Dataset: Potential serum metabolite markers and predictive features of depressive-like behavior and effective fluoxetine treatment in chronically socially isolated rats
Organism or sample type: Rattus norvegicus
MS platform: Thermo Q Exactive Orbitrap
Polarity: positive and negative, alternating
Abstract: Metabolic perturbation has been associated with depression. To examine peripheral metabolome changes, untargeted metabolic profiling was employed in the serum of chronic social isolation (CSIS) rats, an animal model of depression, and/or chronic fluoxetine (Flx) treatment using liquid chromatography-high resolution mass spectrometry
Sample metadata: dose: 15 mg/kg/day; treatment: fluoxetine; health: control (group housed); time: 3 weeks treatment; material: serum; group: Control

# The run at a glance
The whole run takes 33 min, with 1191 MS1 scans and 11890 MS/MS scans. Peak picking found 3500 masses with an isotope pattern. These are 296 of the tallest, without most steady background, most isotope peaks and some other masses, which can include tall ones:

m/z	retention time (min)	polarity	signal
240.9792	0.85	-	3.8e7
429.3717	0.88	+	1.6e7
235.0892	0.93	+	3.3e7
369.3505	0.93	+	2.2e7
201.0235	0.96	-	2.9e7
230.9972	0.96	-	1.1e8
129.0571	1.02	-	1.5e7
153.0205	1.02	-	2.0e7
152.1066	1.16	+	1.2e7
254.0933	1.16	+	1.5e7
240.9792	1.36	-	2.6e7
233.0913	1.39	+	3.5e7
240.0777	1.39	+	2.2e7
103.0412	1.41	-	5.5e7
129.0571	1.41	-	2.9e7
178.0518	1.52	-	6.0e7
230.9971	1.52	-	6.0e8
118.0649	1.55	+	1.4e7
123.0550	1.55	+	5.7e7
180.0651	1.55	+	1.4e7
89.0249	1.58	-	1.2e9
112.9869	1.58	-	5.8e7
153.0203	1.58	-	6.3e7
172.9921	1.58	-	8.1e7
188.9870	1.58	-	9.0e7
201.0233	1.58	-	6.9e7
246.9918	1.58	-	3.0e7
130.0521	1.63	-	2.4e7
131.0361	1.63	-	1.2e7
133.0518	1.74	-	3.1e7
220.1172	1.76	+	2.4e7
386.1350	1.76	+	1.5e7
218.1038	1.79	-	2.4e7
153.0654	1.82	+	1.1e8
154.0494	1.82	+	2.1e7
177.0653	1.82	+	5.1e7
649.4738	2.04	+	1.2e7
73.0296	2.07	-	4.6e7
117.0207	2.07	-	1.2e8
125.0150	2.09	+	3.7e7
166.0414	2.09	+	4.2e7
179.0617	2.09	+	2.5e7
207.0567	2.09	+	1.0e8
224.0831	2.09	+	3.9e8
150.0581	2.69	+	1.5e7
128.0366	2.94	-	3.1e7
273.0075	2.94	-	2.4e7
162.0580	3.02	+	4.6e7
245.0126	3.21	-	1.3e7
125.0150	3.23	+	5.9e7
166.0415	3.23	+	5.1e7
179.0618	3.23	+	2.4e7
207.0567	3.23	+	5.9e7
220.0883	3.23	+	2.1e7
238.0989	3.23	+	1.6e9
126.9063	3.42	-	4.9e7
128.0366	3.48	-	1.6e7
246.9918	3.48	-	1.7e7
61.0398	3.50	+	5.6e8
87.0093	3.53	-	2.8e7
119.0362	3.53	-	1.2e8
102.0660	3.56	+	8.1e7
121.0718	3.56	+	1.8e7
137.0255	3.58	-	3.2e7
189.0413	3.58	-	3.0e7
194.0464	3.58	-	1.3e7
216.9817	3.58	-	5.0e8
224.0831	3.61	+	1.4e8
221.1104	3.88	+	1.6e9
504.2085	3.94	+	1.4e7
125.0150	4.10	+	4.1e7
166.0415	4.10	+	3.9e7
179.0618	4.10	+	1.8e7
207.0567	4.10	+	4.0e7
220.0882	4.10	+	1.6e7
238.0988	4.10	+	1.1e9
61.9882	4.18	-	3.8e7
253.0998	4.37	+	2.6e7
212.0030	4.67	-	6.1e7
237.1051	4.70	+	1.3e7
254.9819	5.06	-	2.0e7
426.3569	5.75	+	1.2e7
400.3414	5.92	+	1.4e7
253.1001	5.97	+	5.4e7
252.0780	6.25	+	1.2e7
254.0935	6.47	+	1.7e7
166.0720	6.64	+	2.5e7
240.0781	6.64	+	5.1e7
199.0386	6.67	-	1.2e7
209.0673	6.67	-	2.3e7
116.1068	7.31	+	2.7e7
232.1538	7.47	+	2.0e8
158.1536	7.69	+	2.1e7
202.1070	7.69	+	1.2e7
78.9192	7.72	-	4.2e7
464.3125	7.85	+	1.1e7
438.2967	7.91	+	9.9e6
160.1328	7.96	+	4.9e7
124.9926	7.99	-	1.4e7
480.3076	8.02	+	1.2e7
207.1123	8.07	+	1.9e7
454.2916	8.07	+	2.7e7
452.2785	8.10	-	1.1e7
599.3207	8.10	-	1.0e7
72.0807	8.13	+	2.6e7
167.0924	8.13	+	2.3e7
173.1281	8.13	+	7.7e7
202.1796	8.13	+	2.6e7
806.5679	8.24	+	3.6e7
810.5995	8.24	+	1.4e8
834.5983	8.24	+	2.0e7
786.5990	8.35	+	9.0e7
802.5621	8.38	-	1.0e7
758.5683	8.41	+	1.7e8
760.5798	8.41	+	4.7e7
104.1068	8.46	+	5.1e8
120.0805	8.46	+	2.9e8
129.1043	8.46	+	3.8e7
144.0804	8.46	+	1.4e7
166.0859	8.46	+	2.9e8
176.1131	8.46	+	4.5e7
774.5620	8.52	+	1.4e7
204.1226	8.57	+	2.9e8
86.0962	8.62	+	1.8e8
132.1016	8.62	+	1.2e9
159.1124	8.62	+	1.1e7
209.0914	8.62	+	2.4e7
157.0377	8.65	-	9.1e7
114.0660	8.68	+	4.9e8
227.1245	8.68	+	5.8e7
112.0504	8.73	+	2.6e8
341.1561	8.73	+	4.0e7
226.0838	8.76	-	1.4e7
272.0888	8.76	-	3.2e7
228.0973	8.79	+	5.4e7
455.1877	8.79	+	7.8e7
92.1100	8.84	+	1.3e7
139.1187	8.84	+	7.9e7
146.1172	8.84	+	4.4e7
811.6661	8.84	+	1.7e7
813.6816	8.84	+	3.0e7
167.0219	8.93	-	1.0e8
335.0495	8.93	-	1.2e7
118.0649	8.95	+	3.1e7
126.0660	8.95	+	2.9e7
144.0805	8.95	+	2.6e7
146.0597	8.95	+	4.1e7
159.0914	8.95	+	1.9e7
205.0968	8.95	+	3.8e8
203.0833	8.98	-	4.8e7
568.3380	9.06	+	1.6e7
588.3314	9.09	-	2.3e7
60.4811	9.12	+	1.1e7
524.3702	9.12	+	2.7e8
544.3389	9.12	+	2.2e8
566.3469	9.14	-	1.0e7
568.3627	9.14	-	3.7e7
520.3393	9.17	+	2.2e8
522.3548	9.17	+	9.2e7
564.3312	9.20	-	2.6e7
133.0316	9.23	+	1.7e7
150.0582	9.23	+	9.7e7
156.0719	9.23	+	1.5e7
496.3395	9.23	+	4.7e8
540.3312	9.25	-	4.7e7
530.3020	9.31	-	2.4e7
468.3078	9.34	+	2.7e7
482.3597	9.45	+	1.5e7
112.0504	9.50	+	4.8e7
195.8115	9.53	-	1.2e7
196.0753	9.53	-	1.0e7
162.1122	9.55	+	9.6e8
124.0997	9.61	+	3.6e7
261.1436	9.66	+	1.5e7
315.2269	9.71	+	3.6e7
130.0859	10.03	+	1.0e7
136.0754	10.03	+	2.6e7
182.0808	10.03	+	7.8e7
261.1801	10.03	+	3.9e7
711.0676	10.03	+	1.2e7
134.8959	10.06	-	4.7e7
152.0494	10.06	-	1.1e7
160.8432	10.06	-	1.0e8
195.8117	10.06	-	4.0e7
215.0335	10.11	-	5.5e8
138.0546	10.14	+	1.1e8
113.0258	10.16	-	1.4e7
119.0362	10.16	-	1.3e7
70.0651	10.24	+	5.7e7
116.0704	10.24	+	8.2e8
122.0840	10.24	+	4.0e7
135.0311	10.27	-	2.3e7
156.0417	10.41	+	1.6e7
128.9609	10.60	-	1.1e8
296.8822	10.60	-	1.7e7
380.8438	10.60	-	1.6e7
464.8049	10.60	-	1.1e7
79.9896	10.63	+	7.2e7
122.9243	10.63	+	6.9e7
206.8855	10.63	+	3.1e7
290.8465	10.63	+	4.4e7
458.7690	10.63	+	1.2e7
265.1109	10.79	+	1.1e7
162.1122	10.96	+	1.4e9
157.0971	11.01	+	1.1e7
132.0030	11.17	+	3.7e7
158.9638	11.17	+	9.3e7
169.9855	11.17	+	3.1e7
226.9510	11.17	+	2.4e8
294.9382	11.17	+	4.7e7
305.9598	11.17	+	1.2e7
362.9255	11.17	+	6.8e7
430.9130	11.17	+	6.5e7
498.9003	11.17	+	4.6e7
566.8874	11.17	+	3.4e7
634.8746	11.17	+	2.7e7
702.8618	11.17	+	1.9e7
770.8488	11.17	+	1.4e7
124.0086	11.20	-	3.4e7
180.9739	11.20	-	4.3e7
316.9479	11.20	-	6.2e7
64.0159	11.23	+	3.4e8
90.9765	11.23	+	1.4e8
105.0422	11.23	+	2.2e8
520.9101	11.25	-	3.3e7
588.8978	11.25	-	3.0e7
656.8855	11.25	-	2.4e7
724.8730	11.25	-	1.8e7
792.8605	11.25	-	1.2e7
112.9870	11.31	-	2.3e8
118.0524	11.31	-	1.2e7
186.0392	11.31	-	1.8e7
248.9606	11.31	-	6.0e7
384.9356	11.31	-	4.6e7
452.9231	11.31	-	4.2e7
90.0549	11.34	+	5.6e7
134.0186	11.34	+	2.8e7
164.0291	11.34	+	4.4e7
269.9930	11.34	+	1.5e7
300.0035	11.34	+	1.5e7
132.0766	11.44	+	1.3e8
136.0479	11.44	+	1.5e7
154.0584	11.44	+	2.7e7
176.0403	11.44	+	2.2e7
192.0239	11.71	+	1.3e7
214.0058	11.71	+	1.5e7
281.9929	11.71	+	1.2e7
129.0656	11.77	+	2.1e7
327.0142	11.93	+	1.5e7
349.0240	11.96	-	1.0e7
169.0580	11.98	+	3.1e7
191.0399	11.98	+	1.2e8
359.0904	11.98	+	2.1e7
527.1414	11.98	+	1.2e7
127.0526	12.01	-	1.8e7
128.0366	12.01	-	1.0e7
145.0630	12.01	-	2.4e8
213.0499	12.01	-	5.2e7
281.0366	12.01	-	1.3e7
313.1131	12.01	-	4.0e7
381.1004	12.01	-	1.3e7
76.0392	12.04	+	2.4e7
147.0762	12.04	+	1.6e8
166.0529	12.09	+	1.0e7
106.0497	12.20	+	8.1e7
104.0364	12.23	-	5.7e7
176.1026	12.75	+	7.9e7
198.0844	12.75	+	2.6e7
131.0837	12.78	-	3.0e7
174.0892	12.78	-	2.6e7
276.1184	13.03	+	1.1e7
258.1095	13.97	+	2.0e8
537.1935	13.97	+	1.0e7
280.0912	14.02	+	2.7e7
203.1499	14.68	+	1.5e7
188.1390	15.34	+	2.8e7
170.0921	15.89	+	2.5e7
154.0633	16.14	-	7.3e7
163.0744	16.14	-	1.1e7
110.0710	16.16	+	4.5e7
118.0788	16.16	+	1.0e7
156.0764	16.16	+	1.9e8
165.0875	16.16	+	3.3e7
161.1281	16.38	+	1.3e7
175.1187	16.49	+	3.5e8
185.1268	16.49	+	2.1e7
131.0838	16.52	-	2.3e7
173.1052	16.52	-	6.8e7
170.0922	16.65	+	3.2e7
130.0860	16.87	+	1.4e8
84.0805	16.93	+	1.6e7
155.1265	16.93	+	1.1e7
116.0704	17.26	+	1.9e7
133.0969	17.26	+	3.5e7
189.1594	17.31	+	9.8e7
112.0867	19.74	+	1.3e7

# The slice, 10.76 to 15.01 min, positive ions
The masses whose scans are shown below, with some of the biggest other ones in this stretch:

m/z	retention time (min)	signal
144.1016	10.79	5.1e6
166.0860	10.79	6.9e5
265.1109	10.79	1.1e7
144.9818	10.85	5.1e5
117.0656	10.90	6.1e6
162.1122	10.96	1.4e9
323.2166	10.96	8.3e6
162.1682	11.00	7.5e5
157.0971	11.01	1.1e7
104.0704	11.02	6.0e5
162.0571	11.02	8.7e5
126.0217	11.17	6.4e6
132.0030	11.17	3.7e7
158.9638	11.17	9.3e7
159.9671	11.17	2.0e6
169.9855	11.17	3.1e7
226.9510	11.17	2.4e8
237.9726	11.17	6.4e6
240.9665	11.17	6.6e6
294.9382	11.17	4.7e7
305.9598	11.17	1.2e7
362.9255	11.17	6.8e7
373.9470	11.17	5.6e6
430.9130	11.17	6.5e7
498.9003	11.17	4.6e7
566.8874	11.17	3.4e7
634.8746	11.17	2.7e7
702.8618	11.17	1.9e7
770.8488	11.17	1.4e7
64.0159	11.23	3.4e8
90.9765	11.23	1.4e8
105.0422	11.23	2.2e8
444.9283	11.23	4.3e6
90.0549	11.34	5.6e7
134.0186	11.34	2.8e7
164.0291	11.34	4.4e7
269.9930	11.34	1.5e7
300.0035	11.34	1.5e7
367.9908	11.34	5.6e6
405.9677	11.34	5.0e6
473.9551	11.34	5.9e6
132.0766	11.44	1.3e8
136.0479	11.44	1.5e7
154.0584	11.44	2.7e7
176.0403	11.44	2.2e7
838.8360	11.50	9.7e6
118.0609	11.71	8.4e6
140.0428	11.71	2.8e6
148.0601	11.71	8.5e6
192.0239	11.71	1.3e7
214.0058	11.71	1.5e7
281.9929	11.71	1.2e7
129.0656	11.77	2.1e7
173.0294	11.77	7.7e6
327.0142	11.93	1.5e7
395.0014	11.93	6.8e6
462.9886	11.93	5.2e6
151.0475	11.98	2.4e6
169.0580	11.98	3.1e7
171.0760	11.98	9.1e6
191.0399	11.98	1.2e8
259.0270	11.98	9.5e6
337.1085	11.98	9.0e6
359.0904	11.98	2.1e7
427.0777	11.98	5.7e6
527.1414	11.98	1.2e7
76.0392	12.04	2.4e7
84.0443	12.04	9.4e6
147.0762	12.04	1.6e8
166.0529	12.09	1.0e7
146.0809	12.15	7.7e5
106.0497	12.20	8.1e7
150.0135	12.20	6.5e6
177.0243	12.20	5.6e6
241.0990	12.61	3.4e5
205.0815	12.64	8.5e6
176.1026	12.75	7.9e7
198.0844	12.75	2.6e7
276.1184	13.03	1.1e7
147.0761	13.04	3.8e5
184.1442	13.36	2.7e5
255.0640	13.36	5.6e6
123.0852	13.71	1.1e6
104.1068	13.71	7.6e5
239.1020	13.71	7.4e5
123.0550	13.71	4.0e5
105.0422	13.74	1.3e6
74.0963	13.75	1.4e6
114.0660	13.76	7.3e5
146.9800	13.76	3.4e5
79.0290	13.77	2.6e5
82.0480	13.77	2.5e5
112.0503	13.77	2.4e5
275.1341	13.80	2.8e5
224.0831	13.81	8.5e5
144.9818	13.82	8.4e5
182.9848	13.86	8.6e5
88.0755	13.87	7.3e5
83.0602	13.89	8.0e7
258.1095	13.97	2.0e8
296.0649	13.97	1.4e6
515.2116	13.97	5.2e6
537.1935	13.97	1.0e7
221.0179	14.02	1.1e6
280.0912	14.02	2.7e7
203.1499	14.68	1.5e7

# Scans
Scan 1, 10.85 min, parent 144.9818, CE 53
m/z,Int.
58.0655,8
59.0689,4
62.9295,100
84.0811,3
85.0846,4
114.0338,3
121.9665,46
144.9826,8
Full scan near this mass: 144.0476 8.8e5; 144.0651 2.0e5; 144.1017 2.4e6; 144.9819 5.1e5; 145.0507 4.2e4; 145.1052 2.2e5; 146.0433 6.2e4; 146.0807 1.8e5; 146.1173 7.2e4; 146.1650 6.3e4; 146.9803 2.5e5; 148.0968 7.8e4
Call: Likely inorganic or metal-containing ion. A better scan would help confirm this.

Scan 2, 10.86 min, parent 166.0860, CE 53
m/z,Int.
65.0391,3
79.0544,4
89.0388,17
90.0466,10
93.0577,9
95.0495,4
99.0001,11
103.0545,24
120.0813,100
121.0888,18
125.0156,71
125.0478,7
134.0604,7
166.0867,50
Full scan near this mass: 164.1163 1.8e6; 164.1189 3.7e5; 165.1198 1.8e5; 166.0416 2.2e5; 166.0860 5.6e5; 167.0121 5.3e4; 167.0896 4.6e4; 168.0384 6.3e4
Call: Tentatively Phenylalanine, NC(Cc1ccccc1)C(=O)O or a related isomer (C9H11NO2, [M+H]+).
Peaks: 79.0544: C6H7+; 89.0388: C7H5+; 103.0545: C8H7+; 120.0813: C8H10N+; 121.0888: C8H11N+•; 134.0604: C8H8NO+; 166.0867: C9H12NO2+ precursor
Possible structures for C9H11NO2 [M+H]+ (probability): Phenylalanine, NC(Cc1ccccc1)C(=O)O: 0.45; other: 0.55

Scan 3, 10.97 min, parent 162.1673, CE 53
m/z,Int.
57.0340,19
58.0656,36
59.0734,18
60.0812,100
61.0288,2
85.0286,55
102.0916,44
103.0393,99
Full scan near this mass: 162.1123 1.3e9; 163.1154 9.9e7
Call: No confident match or formula. The spectrum may be mixed.

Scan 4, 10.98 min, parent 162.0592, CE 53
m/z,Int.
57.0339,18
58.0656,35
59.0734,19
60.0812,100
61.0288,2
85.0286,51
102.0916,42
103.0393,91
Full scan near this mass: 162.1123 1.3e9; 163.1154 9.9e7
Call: No confident match or formula. The spectrum may be mixed.

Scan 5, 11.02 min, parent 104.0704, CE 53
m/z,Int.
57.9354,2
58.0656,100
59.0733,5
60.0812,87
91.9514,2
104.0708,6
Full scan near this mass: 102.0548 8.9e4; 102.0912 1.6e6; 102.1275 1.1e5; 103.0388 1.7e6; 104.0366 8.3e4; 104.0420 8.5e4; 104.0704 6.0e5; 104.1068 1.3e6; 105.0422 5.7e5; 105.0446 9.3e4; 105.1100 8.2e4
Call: Likely formula C4H9NO2 ([M+H]+, ion C4H10NO2+). The spectrum may be mixed.
Peaks: 58.0656: C3H8N+; 60.0812: C3H10N+; 104.0708: C4H10NO2+ precursor

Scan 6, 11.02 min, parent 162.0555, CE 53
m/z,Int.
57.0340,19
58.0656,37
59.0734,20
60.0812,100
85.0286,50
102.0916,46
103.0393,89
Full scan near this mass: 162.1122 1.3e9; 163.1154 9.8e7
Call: No annotation. The spectrum may be mixed.

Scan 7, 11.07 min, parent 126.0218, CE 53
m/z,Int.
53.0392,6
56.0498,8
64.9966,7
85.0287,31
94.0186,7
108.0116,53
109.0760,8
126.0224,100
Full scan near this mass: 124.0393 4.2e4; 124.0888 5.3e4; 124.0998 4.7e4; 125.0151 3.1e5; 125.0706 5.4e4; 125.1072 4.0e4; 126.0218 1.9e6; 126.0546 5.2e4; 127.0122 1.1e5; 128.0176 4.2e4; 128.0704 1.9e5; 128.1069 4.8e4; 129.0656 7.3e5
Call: [M+H]+ of C2H7NO3S; best candidate, uncertain: Taurine, NCCS(=O)(=O)O.

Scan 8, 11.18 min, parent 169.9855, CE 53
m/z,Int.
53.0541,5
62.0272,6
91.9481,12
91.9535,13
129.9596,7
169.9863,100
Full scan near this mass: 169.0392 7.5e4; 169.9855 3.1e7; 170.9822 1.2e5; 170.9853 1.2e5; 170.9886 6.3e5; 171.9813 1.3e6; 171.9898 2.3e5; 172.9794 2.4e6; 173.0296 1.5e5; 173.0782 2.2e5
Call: Elutes with scan 7, and together they fit one molecule, C2H7NO3S, as [M+H]+ there and [M+2Na-H]+ here. Going by this scan only: Likely inorganic or metal-containing ion.

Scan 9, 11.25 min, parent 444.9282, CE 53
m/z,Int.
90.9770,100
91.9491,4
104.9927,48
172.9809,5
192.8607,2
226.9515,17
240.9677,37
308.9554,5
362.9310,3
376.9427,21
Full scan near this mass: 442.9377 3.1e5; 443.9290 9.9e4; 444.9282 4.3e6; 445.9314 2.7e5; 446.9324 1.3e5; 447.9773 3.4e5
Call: Likely inorganic or metal-containing ion.

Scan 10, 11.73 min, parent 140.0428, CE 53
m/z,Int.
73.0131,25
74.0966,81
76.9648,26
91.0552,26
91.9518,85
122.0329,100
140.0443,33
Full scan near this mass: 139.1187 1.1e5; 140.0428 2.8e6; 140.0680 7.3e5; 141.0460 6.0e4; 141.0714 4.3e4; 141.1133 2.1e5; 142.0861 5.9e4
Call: Tentative composition C3H7N3NaO2+.

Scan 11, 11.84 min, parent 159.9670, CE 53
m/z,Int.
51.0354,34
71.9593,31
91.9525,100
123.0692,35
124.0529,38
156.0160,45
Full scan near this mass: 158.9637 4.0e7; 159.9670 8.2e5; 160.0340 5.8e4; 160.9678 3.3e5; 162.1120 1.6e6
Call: Likely inorganic or metal-containing ion. A better scan would help confirm this.

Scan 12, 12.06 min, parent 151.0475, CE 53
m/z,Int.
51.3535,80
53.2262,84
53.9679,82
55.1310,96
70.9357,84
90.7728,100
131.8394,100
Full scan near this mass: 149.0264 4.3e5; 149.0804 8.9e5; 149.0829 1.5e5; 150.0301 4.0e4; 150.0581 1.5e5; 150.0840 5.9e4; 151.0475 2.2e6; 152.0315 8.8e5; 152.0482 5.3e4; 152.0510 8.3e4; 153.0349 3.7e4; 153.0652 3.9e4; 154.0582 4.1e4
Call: Composition C5H8N2NaO2+; not identified further. This ion alone may not settle the call. Some main peaks are unassigned, so the spectrum may be mixed.

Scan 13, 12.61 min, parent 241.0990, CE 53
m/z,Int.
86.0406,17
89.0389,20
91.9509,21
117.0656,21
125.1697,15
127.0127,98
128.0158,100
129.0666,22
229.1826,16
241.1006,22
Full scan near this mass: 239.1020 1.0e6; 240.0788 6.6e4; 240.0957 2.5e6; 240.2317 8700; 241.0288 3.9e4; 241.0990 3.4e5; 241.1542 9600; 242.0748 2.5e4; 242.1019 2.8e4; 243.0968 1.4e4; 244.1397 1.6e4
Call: Not annotated.

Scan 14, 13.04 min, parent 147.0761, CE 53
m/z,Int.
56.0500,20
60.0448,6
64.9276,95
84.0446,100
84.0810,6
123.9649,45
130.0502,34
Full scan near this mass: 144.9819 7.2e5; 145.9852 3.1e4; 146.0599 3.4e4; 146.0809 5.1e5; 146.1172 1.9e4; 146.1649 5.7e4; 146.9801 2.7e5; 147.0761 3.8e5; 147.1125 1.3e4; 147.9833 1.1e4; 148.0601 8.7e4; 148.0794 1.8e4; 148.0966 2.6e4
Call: [M+H]+ of C5H10N2O3, probably Glutamine, NC(=O)CCC(N)C(=O)O. Likely class: Carboxylic acids and derivatives.
Peaks: 56.0500: C3H6N+; 60.0448: C2H6NO+; 84.0446: C4H6NO+; 130.0502: C5H8NO3+
Possible structures for C5H10N2O3 [M+H]+ (probability): Glutamine, NC(=O)CCC(N)C(=O)O: 0.89; other: 0.11

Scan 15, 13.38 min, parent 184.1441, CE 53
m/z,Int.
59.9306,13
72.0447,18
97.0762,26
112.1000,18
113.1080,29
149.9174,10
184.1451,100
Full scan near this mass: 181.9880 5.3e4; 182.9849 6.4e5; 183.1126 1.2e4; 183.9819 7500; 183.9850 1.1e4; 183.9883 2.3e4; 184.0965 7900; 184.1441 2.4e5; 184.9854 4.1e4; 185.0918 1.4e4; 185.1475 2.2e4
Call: Composition C9H18N3O+; not identified further. A better scan would help confirm this.
Peaks: 72.0447: C3H6NO+; 97.0762: C5H9N2+; 113.1080: C6H13N2+; 184.1451: C9H18N3O+ precursor

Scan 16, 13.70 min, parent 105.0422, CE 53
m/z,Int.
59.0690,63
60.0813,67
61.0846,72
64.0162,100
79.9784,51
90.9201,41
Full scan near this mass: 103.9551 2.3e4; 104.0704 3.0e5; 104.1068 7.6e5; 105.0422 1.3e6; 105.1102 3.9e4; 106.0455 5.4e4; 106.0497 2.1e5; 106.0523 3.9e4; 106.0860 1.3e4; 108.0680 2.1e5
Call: Composition C4H6N2Na+; not identified further. This ion alone may not settle the call.

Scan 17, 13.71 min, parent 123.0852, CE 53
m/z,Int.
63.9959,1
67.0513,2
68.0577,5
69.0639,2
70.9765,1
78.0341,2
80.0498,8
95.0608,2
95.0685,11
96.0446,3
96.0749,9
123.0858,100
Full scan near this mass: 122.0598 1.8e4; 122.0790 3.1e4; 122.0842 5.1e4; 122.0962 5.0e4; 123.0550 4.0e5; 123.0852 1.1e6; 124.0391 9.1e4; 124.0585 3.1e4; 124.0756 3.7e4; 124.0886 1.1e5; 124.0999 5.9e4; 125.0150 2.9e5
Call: Precursor loses HCN to 96.0749.

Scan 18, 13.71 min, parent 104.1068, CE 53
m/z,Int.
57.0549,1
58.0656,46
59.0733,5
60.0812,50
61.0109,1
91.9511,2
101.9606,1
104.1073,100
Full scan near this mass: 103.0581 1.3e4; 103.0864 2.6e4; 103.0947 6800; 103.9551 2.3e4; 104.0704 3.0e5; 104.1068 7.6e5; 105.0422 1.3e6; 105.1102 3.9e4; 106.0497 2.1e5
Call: [M]+ of C5H14NO; best candidate, uncertain: Choline, C[N+](C)(C)CCO. Likely class: Organonitrogen compounds.
Peaks: 58.0656: C3H8N+; 60.0812: C3H10N+; 104.1073: C5H14NO+ precursor
Possible structures for C5H14NO [M]+ (probability): Choline, C[N+](C)(C)CCO: 0.59; other: 0.41

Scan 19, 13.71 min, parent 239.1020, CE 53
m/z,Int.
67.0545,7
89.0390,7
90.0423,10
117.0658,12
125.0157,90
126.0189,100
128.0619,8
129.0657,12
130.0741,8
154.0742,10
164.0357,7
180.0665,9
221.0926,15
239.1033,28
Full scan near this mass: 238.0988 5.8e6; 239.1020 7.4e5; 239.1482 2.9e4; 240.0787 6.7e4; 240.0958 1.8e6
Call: Composition C13H17ClNO+; not identified further. The selected precursor is its M+1 isotope peak.

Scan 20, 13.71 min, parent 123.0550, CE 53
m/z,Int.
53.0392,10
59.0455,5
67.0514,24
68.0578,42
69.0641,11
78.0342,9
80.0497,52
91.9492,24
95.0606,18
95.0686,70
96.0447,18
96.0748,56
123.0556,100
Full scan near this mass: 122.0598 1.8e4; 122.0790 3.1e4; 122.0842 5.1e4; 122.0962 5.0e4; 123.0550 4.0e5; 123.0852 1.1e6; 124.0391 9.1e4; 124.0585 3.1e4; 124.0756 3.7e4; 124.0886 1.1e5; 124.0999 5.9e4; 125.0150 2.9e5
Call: Composition C6H7N2O+; not identified further. The spectrum may be mixed.

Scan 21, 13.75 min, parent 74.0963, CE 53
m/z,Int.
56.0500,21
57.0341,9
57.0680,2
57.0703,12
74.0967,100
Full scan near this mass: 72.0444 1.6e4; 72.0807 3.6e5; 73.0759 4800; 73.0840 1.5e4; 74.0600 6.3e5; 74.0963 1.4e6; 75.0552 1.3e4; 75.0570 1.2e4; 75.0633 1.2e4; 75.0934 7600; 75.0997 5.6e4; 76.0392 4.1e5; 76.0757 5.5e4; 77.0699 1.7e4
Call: Composition C4H12N+; not identified further.

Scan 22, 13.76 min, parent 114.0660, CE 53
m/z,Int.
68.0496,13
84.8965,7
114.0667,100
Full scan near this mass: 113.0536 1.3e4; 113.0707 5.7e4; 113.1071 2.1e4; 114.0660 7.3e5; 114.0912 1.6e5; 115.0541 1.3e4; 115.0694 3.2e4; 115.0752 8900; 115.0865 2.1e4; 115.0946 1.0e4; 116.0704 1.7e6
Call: Composition C4H8N3O+; not identified further. A better scan would help confirm this.

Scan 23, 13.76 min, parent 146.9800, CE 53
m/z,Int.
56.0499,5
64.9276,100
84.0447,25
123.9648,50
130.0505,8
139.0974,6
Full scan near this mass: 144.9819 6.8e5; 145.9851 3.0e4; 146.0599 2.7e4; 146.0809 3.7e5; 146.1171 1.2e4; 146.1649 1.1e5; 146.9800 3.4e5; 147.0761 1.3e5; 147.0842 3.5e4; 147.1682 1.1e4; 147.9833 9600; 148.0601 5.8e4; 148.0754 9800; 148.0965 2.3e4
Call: Likely inorganic or metal-containing ion. A better scan would help confirm this.

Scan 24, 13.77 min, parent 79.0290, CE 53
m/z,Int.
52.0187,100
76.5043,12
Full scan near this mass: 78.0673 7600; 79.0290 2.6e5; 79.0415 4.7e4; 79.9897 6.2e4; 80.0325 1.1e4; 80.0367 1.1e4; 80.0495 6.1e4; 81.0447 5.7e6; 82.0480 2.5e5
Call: Likely formula C4H2N2 ([M+H]+, ion C4H3N2+). A better scan would help confirm this.
Peaks: 52.0187: C3H2N+
Possible structures for C4H2N2 [M+H]+ (probability): fumaronitrile, N#CC=CC#N: 0.10; other: 0.90

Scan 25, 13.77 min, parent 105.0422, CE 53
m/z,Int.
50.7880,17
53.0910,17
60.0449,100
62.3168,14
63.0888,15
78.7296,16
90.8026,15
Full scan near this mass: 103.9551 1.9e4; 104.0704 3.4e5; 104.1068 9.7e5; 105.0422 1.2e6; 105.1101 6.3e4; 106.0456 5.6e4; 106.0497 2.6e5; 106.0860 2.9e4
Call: Tentative composition C4H6N2Na+. This ion alone may not settle the call. Some main peaks are unassigned, so the spectrum may be mixed.

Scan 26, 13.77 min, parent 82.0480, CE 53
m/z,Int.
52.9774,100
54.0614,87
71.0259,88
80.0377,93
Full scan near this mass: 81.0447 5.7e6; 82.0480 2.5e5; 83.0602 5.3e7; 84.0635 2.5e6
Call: Composition C4H5N2+; not identified further. The selected precursor is its M+1 isotope peak.

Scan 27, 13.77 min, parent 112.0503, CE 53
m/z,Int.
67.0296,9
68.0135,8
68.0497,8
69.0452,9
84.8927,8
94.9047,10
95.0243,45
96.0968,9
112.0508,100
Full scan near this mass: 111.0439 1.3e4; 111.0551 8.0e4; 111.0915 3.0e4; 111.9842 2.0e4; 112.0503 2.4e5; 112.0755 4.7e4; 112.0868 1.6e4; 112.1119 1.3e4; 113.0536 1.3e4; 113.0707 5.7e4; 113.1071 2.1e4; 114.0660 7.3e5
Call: Likely Cytosine, N=c1ccnc(O)[nH]1 or a close isomer (C4H5N3O, [M+H]+). Likely class: Diazines.
Peaks: 67.0296: C3H3N2+; 68.0135: C3H2NO+; 69.0452: C3H5N2+; 95.0243: C4H3N2O+; 112.0508: C4H6N3O+ precursor
Possible structures for C4H5N3O [M+H]+ (probability): Cytosine, N=c1ccnc(O)[nH]1: 0.43; other: 0.57

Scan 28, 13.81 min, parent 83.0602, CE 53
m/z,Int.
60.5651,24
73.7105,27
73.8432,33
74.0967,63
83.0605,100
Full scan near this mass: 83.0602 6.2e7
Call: Tentative composition C4H7N2+. A better scan would help confirm this. Some main peaks are unassigned, so the spectrum may be mixed.

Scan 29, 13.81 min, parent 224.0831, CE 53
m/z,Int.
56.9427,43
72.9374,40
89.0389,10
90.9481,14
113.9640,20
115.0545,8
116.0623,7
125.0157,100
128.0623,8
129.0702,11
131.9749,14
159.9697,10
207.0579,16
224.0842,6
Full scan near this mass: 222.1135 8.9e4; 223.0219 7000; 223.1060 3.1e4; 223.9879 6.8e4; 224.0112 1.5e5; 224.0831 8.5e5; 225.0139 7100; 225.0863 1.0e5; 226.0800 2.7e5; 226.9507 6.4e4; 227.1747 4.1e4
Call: Composition C12H15ClNO+; not identified further. Some main peaks are unassigned, so the spectrum may be mixed.

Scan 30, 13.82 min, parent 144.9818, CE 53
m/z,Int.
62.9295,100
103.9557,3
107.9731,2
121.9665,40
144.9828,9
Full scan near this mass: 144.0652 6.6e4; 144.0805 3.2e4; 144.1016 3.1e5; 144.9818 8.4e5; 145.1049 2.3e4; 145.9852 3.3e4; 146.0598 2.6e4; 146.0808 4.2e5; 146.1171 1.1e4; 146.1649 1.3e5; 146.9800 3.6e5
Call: Likely inorganic or metal-containing ion.

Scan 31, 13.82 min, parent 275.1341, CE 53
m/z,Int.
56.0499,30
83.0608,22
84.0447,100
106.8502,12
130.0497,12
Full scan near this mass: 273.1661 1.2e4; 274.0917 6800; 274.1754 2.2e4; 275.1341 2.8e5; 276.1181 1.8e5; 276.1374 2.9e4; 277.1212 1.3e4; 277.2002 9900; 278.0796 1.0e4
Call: Likely formula C10H18N4O5 ([M+H]+, ion C10H19N4O5+). Likely class: Carboxylic acids and derivatives. A better scan would help confirm this.
Peaks: 56.0499: C3H6N+; 83.0608: C4H7N2+; 84.0447: C4H6NO+; 130.0497: C5H8NO3+
Possible structures for C10H18N4O5 [M+H]+ (probability): H-Gln-Gln-OH, NC(=O)CCC(N)C(=O)NC(CCC(N)=O)C(=O)O: 0.16; Glutaminyl-Gamma-glutamate, NC(=O)CCC(N)C(=O)NC(=O)CCC(N)C(=O)O: 0.03; other: 0.81

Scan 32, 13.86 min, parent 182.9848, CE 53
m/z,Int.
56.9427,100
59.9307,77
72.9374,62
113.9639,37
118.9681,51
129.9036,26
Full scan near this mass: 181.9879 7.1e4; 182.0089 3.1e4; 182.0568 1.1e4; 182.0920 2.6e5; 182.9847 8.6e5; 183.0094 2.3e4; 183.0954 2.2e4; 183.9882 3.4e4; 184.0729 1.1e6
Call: Likely inorganic or metal-containing ion.

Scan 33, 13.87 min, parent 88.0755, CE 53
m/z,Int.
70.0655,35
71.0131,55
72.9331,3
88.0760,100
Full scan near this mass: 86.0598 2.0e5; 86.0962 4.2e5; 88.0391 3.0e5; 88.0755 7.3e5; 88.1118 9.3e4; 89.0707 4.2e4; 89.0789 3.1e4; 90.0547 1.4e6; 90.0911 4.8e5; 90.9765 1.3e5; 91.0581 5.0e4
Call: Likely formula C4H9NO ([M+H]+, ion C4H10NO+).

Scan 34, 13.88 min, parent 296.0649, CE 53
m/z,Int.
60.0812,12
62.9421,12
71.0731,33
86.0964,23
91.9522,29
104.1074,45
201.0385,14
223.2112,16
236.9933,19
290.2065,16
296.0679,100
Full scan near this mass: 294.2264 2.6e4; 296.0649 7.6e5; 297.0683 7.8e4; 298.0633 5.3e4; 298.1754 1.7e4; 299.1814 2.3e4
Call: [M+K]+ of C8H20NO6P, probably Glycero-3-phosphocholine, C[N+](C)(C)CCOP(=O)([O-])OCC(O)CO. Likely class: Glycerophospholipids. A better scan would help confirm this.
Peaks: 60.0812: C3H10N+ protonated trimethylamine; 86.0964: C5H12N+; 104.1074: C5H14NO+ choline; 236.9933: C5H11KO6P+ (*CCOP(=O)([O-])OCC(O)CO); 296.0679: C8H20KNO6P+ precursor
Possible structures for C8H20NO6P [M+K]+ (probability): Glycero-3-phosphocholine, C[N+](C)(C)CCOP(=O)([O-])OCC(O)CO: 0.89; other: 0.11

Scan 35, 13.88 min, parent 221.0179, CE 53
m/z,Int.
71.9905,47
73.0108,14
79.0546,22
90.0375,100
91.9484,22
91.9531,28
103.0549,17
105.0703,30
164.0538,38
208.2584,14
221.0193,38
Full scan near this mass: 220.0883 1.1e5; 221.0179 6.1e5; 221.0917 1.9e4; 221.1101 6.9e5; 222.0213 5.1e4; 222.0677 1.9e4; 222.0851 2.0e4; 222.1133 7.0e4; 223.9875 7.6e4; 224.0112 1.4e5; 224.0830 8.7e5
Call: Tentative composition C5H11NaO6P+. May be an in-source fragment. The spectrum may be mixed.

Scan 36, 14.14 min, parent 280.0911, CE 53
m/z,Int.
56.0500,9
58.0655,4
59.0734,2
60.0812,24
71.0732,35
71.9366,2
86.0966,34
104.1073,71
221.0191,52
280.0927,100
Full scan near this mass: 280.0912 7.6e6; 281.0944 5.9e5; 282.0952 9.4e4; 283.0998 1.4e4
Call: This mass peaks at the same time as that of scan 34, and the two masses fit one molecule, C8H20NO6P, as [M+K]+ there and [M+Na]+ here. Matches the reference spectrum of Glycero-3-phosphocholine. Formula C8H20NO6P, ion [M+Na]+, structure C[N+](C)(C)CCOP(=O)([O-])OCC(O)CO. Class: Lipids and lipid-like molecules > Glycerophospholipids.
Peaks: 56.0500: C3H6N+; 58.0655: C3H8N+ dimethyliminium; 60.0812: C3H10N+ protonated trimethylamine; 86.0966: C5H12N+; 104.1073: C5H14NO+ choline; 221.0191: C5H11NaO6P+ (*CCOP(=O)([O-])OCC(O)CO); 280.0927: C8H20NNaO6P+ precursor

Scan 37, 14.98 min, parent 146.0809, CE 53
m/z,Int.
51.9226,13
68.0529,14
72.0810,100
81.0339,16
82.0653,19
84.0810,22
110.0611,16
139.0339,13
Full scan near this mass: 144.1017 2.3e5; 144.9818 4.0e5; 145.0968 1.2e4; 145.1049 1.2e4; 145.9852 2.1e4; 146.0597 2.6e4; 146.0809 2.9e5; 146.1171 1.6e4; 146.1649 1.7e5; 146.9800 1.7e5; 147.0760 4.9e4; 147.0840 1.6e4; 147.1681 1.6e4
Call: Likely formula C6H11NO3 ([M+H]+, ion C6H12NO3+).
Peaks: 72.0810: C4H10N+; 81.0339: C5H5O+; 82.0653: C5H8N+; 84.0810: C5H10N+; 110.0611: C6H8NO+
Possible structures for C6H11NO3 [M+H]+ (probability): 3-amino-4-methyl-2-oxopentanoic acid, CC(C)C(N)C(=O)C(=O)O: 0.16; N-Isobutyrylglycine, CC(C)C(=O)NCC(=O)O: 0.04; other: 0.80

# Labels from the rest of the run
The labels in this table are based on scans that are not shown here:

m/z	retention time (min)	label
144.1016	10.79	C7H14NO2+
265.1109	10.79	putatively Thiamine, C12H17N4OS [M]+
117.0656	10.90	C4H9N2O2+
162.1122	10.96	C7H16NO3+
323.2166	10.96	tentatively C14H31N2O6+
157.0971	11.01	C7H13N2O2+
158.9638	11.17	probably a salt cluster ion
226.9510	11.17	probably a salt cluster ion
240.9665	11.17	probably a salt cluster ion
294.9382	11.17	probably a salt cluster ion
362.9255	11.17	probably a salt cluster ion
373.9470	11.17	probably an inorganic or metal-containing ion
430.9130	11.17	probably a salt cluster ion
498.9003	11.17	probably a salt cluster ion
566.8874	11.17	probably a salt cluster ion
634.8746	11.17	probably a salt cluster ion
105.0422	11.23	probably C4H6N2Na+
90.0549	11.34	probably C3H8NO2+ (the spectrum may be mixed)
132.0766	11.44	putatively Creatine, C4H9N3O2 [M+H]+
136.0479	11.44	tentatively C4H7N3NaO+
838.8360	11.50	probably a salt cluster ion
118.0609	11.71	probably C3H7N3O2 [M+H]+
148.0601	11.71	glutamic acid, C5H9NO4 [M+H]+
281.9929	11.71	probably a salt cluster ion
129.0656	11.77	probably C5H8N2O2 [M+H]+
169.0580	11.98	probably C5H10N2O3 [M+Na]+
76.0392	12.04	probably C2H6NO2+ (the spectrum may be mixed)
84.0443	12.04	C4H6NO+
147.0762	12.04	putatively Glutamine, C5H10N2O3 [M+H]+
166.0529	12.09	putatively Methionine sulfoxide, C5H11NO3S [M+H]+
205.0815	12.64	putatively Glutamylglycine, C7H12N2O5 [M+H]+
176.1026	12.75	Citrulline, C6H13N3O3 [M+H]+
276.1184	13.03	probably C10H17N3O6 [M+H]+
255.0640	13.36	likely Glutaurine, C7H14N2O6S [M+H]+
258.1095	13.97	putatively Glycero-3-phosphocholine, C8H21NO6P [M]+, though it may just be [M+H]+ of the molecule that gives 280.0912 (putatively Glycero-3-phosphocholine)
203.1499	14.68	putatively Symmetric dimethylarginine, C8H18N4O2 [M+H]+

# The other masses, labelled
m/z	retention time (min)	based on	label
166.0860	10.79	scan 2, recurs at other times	tentatively Phenylalanine or an isomer, C9H11NO2 [M+H]+ (perhaps background, or a peak's tail)
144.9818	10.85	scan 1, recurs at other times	probably an inorganic or metal-containing ion (perhaps background, or a peak's tail)
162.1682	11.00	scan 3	not assigned
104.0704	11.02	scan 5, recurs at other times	probably C4H9NO2 [M+H]+ (the spectrum may be mixed) (perhaps background, or a peak's tail)
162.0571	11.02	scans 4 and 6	not assigned
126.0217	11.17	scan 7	tentatively Taurine, C2H7NO3S [M+H]+
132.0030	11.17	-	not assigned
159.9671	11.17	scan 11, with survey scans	probably an isotope peak of 158.9638
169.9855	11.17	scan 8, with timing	probably [M+2Na-H]+ of the molecule that gives 126.0217 (tentatively Taurine)
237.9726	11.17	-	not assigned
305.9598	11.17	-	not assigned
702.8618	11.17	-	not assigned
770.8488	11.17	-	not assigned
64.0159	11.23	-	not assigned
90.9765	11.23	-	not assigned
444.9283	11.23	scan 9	probably an inorganic or metal-containing ion
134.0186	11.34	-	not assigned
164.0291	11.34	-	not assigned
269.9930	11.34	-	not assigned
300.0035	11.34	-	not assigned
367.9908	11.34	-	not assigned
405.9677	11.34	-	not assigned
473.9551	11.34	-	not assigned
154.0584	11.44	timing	probably [M+Na]+ of the molecule that gives 132.0766 (putatively Creatine)
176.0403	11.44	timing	probably [M+2Na-H]+ of the molecule that gives 132.0766 (putatively Creatine)
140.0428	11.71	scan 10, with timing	probably [M+Na]+ of the molecule that gives 118.0609 (C3H7N3O2)
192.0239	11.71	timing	probably [M+2Na-H]+ of the molecule that gives 148.0601 (glutamic acid)
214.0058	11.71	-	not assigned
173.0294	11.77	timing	probably [M+2Na-H]+ of the molecule that gives 129.0656 (C5H8N2O2)
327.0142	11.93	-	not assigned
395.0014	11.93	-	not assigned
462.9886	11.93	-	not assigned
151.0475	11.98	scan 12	probably C5H8N2NaO2+ (the spectrum may be mixed)
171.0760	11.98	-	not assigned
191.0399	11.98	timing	probably [M+2Na-H]+ of the molecule that gives 169.0580 (C5H10N2O3)
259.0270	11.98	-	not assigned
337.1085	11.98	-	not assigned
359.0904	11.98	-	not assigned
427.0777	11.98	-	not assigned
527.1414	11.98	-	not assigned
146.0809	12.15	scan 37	probably C6H11NO3 [M+H]+
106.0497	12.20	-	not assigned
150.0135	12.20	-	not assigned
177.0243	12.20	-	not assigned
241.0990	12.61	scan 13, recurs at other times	not assigned (perhaps background, or a peak's tail)
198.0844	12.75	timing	probably [M+Na]+ of the molecule that gives 176.1026 (Citrulline)
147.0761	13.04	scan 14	likely Glutamine, C5H10N2O3 [M+H]+
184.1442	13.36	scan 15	probably C9H18N3O+
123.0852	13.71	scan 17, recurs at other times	not assigned (perhaps background, or a peak's tail)
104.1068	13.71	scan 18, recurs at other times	tentatively Choline, C5H14NO [M]+ (perhaps background, or a peak's tail)
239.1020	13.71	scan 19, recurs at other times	perhaps an isotope peak of C13H17ClNO+ (perhaps background, or a peak's tail)
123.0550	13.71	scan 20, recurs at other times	probably C6H7N2O+ (the spectrum may be mixed) (perhaps background, or a peak's tail)
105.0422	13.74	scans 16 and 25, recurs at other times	probably C4H6N2Na+ (perhaps background, or a peak's tail)
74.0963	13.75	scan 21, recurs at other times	probably C4H12N+ (perhaps background, or a peak's tail)
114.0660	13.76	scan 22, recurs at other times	probably C4H8N3O+ (perhaps background, or a peak's tail)
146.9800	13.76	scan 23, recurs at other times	probably an inorganic or metal-containing ion (perhaps background, or a peak's tail)
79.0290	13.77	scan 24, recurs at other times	probably C4H2N2 [M+H]+ (perhaps background, or a peak's tail)
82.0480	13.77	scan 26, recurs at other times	perhaps an isotope peak of C4H5N2+ (perhaps background, or a peak's tail)
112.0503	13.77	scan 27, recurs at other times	likely Cytosine or an isomer, C4H5N3O [M+H]+ (perhaps background, or a peak's tail)
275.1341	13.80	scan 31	probably C10H18N4O5 [M+H]+
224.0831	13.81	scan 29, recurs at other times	probably C12H15ClNO+ (the spectrum may be mixed) (perhaps background, or a peak's tail)
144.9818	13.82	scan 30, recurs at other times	probably an inorganic or metal-containing ion (perhaps background, or a peak's tail)
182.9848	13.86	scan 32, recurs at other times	probably an inorganic or metal-containing ion (perhaps background, or a peak's tail)
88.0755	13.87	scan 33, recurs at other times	probably C4H9NO [M+H]+ (perhaps background, or a peak's tail)
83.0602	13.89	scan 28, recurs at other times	tentatively C4H7N2+ (the spectrum may be mixed) (perhaps background, or a peak's tail)
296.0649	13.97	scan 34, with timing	probably [M+K]+ of the molecule that gives 280.0912 (putatively Glycero-3-phosphocholine)
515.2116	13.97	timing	probably [2M+H]+ of the molecule that gives 280.0912 (putatively Glycero-3-phosphocholine)
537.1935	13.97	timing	probably [2M+Na]+ of the molecule that gives 280.0912 (putatively Glycero-3-phosphocholine)
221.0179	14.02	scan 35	tentatively C5H11NaO6P+ (the spectrum may be mixed)
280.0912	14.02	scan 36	putatively Glycero-3-phosphocholine, C8H20NO6P [M+Na]+

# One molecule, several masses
- At 11.17 min, 2 masses probably come from one molecule, tentatively Taurine (C2H7NO3S): 126.0217 [M+H]+ and 169.9855 [M+2Na-H]+.
- At 11.44 min, 3 masses probably come from one molecule, putatively Creatine (C4H9N3O2): 132.0766 [M+H]+, 154.0584 [M+Na]+ and 176.0403 [M+2Na-H]+.
- At 11.71 min, 2 masses probably come from one molecule, glutamic acid (C5H9NO4): 148.0601 [M+H]+ and 192.0239 [M+2Na-H]+.
- At 11.71 min, 2 masses probably come from one molecule, C3H7N3O2: 118.0609 [M+H]+ and 140.0428 [M+Na]+.
- At 11.77 min, 2 masses probably come from one molecule, C5H8N2O2: 129.0656 [M+H]+ and 173.0294 [M+2Na-H]+.
- At 11.98 min, 2 masses probably come from one molecule, C5H10N2O3: 169.0580 [M+Na]+ and 191.0399 [M+2Na-H]+.
- At 12.75 min, 2 masses probably come from one molecule, Citrulline (C6H13N3O3): 176.1026 [M+H]+ and 198.0844 [M+Na]+.
- At 14.02 min, 4 masses probably come from one molecule, putatively Glycero-3-phosphocholine (C8H20NO6P): 280.0912 [M+Na]+, 296.0649 [M+K]+, 515.2116 [2M+H]+ and 537.1935 [2M+Na]+.